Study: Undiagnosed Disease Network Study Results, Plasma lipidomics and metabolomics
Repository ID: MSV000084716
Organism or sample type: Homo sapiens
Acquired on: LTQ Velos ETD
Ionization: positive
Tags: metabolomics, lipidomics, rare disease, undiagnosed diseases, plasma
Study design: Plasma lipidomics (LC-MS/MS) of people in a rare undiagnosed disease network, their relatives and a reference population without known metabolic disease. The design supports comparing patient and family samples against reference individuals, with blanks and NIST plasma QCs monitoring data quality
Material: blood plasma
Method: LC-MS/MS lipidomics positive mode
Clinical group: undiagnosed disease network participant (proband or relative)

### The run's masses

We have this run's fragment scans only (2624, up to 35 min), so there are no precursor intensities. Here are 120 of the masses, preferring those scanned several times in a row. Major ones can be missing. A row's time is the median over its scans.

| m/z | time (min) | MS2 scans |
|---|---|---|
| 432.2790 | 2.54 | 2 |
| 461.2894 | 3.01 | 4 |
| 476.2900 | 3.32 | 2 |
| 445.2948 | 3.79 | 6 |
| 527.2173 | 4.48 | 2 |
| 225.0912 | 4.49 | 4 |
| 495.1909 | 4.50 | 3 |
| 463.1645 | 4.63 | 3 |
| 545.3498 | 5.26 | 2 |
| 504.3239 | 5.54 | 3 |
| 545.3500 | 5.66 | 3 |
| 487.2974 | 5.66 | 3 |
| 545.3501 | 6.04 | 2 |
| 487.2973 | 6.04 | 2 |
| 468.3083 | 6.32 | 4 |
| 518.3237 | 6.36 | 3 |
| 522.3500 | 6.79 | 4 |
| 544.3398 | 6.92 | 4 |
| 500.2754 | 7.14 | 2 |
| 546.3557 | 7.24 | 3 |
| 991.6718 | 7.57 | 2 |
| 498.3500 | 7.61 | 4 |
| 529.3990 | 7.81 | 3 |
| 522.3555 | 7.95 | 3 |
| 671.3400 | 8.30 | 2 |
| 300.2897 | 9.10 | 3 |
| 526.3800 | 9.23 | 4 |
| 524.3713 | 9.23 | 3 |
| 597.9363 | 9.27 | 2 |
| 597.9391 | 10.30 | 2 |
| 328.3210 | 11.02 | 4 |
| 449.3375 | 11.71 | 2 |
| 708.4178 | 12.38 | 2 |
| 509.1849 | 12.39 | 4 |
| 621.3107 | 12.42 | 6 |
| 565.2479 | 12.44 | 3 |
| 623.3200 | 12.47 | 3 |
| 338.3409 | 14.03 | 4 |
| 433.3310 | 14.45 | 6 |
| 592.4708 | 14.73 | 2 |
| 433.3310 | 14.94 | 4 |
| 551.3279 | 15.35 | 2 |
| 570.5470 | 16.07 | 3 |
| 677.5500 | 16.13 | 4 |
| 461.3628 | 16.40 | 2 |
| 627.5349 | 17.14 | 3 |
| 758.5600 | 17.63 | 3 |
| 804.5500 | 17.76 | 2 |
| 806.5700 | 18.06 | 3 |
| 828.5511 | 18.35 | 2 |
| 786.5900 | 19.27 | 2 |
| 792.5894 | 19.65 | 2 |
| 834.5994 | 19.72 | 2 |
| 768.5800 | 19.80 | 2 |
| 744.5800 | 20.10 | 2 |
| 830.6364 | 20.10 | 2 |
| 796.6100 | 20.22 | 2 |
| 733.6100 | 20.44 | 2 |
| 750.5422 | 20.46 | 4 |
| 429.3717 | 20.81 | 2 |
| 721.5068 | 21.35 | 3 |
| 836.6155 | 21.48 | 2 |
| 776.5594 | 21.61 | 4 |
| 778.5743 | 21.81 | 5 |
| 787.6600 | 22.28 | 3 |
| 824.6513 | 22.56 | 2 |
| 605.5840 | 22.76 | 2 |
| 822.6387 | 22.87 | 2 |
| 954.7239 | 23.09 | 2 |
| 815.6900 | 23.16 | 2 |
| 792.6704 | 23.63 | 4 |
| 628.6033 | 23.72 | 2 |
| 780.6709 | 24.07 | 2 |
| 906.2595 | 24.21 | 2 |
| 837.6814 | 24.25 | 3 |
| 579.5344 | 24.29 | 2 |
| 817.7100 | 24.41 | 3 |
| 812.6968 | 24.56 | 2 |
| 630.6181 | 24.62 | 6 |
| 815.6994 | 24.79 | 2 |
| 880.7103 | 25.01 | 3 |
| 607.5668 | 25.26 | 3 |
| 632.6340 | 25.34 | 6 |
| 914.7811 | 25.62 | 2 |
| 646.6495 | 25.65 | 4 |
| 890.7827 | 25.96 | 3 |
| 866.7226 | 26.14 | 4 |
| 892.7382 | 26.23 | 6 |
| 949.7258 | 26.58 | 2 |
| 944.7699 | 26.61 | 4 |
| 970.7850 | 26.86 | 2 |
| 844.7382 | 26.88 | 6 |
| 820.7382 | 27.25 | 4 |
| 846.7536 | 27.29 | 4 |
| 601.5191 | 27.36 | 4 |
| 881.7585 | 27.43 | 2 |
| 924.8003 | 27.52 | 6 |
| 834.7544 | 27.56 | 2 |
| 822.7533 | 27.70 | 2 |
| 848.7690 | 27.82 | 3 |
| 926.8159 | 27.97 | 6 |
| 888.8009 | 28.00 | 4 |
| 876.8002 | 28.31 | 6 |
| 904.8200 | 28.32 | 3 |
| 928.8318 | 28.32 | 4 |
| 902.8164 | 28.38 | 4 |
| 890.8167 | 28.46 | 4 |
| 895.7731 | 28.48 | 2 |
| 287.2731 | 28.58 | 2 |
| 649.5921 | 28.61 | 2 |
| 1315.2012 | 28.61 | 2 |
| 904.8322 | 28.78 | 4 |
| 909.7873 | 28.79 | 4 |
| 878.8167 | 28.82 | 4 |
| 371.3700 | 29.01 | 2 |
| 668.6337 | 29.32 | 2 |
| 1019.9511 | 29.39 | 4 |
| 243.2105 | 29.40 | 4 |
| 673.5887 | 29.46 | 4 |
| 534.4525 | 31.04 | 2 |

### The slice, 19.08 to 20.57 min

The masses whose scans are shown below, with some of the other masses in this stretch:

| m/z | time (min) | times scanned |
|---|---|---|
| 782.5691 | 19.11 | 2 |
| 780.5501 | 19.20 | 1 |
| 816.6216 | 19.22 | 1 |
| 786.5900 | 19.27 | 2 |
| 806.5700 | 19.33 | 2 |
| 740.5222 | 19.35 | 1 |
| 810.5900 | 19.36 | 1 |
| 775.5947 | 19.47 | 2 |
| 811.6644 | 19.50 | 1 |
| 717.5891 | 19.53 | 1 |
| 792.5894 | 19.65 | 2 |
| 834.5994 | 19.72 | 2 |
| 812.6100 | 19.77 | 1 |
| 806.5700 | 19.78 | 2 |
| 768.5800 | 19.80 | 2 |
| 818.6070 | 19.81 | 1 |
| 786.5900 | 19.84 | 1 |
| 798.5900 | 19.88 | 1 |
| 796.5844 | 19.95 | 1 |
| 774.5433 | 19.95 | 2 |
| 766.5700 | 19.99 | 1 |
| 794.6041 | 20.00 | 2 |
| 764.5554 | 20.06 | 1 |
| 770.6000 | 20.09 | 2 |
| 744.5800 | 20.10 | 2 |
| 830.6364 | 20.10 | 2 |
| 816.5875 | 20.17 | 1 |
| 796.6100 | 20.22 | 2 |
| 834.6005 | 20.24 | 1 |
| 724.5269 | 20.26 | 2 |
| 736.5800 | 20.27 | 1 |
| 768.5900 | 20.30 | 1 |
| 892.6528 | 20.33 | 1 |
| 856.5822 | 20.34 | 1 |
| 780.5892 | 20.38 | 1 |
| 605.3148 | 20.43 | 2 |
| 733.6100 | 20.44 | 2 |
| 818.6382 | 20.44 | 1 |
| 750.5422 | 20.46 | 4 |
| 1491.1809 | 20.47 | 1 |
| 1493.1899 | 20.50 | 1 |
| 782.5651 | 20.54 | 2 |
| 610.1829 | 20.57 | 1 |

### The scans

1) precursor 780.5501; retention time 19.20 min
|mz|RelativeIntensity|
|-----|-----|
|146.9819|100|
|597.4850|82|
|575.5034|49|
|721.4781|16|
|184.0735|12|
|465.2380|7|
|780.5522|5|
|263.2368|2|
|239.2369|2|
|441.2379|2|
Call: C42H80NNaO8P+; most likely C42H80NO8P as [M+Na]+. No structure assigned. (p = 0.83).
Annotated peaks:
146.9819: C2H5NaO4P+
465.2380: C23H39NaO6P+
721.4781: C39H71NaO8P+ loss of C3H9N
780.5522: precursor

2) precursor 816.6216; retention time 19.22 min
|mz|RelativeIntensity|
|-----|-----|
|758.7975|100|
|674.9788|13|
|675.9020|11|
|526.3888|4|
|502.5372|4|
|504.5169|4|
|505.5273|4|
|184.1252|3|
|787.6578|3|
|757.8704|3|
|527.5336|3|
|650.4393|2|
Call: Best ion formula, uncertain: C44H87N3O8P+. This ion alone may not settle the call. Some main peaks are unassigned, so the spectrum may be mixed.

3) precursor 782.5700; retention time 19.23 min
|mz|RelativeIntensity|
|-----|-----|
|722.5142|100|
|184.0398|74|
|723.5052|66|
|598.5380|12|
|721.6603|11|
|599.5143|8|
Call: Likely the lipid PC 36:4 (C44H80NO8P, [M+H]+). (p = 0.76).
Annotated peaks:
184.0398: C11H6NO2+
599.5143: C36H72O4P+
722.5142: C41H73NO7P+ loss of C3H8O

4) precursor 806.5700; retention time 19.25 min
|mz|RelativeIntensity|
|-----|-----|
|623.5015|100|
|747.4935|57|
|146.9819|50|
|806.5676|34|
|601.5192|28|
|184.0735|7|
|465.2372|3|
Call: Likely the lipid PC 36:3 (C44H82NO8P, [M+Na]+). (p = 0.84).
Annotated peaks:
146.9819: C2H5NaO4P+
747.4935: C41H73NaO8P+ loss of C3H9N
806.5676: precursor

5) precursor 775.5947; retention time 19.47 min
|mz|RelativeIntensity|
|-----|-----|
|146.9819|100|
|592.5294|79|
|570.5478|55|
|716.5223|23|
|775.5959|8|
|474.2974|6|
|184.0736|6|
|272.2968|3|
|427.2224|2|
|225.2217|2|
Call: Best ion formula, uncertain: C42H84N2O8P+. A better scan would help confirm this. (p = 0.80).
Annotated peaks:
184.0736: C5H15NO4P+
474.2974: C24H45NO6P+
592.5294: C37H70NO4+
716.5223: C39H75NO8P+ loss of C3H9N
775.5959: precursor

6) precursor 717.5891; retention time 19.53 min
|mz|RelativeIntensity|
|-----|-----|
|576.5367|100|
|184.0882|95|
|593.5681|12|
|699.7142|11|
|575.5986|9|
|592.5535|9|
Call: C40H82N2O6P+; most likely C40H81N2O6P as [M+H]+. No structure assigned. A better scan would help confirm this. (p = 0.73).
Annotated peaks:
576.5367: C37H70NO3+

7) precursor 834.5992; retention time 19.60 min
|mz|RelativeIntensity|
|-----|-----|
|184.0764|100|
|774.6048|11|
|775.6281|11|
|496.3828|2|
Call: C48H85NO8P+; most likely C48H84NO8P as [M+H]+. No structure assigned. (p = 0.92). Likely class: Glycerophospholipids.
Annotated peaks:
184.0764: C12H10NO+

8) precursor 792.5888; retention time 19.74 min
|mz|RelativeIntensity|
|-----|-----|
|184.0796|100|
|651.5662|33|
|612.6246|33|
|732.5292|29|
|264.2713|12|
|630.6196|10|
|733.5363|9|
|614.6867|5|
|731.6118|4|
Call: Best ion formula, uncertain: C46H83NO7P+. A better scan would help confirm this.

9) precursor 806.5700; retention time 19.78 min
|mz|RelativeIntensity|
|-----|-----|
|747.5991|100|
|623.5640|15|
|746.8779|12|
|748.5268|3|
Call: Best ion formula, uncertain: C44H82NNaO8P+. A better scan would help confirm this.

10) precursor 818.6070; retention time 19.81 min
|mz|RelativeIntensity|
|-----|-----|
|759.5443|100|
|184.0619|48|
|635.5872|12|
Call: Best ion formula, uncertain: C48H85NO7P+. A better scan would help confirm this. Some main peaks are unassigned, so the spectrum may be mixed.

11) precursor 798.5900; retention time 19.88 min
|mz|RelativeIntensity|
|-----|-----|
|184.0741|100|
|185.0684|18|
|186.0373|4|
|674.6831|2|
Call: Best ion formula, uncertain: C45H83NO8P+.

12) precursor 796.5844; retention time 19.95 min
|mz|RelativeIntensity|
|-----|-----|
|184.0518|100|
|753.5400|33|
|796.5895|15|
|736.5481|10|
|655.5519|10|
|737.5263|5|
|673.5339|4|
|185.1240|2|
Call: Best ion formula, uncertain: C45H83NO8P+.

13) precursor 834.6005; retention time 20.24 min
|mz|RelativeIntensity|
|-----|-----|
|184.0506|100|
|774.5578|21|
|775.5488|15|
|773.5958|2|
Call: Best ion formula, uncertain: C48H85NO8P+. A better scan would help confirm this.

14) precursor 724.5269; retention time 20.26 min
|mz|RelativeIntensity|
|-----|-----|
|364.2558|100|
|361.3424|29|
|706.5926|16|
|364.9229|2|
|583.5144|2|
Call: Best ion formula, uncertain: C41H75NO7P+. A better scan would help confirm this.

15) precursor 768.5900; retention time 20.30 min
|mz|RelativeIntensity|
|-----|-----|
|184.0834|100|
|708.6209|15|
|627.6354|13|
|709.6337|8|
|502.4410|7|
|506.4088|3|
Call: Best ion formula, uncertain: C44H83NO7P+. A better scan would help confirm this.

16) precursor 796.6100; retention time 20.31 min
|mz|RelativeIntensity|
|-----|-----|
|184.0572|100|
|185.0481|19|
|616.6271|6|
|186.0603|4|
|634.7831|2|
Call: Best ion formula, uncertain: C46H85NO7P+. The selected precursor is its M+2 isotope peak.

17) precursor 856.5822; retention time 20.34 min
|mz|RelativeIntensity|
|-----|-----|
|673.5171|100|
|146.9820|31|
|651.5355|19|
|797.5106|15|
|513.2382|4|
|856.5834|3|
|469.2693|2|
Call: Tentatively the lipid PC 40:6 (C48H84NO8P, [M+Na]+). (p = 0.61).
Annotated peaks:
146.9820: C2H5NaO4P+
651.5355: C43H71O4+
797.5106: C45H75NaO8P+ loss of C3H9N
856.5834: precursor

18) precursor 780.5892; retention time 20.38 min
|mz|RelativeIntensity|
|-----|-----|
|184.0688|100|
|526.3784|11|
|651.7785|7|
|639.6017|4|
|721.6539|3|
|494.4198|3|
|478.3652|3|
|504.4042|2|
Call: Best ion formula, uncertain: C45H83NO7P+. Some main peaks are unassigned, so the spectrum may be mixed.

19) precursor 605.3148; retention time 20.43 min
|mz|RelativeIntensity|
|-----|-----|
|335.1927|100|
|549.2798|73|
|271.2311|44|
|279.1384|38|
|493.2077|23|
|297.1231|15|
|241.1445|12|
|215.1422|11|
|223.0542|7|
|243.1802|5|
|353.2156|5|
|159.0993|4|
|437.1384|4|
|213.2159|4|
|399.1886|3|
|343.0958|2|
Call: The ion is C33H51O6P2+. A better scan would help confirm this.

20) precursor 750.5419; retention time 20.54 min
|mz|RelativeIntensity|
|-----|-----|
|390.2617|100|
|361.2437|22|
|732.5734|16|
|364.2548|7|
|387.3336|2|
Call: Best ion formula, uncertain: C43H77NO7P+. A better scan would help confirm this.

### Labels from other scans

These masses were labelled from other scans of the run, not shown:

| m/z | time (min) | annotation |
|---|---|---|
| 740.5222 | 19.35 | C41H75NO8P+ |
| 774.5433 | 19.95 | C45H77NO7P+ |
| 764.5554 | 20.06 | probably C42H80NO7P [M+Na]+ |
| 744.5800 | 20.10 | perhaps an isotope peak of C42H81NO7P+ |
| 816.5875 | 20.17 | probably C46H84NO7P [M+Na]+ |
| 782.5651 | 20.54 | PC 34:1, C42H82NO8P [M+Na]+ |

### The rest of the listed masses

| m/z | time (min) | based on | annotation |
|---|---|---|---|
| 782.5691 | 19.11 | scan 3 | likely PC 36:4, C44H80NO8P [M+H]+ |
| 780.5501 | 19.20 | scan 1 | probably C42H80NO8P [M+Na]+ |
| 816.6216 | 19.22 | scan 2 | tentatively C44H87N3O8P+ (the spectrum may be mixed) |
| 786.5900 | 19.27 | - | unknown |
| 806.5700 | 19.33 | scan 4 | likely PC 36:3, C44H82NO8P [M+Na]+ |
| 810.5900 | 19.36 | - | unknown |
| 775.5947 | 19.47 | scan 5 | tentatively C42H84N2O8P+ |
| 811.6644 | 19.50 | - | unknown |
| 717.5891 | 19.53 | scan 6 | probably C40H81N2O6P [M+H]+ |
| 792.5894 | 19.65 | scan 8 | tentatively C46H83NO7P+ |
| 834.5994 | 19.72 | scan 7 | probably C48H84NO8P [M+H]+ |
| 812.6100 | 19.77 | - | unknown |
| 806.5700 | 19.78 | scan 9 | tentatively C44H82NNaO8P+ |
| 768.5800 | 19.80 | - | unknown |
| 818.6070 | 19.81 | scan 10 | tentatively C48H85NO7P+ (the spectrum may be mixed) |
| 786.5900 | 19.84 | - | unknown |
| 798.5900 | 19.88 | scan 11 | perhaps an isotope peak of C45H83NO8P+ |
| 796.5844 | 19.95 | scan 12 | tentatively C45H83NO8P+ |
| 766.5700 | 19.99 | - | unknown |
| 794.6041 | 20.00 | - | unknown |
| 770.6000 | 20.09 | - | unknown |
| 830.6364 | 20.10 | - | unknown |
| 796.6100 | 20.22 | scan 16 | perhaps an isotope peak of C46H85NO7P+ |
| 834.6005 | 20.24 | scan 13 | tentatively C48H85NO8P+ |
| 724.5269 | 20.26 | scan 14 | tentatively C41H75NO7P+ |
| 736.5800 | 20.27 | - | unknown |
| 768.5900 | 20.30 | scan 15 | tentatively C44H83NO7P+ |
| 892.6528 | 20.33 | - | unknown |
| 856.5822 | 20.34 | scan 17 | tentatively PC 40:6, C48H84NO8P [M+Na]+ |
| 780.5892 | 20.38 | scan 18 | tentatively C45H83NO7P+ (the spectrum may be mixed) |
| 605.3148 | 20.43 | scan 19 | probably C33H51O6P2+ |
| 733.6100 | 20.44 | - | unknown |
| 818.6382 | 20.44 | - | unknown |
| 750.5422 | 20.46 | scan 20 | tentatively C43H77NO7P+ |
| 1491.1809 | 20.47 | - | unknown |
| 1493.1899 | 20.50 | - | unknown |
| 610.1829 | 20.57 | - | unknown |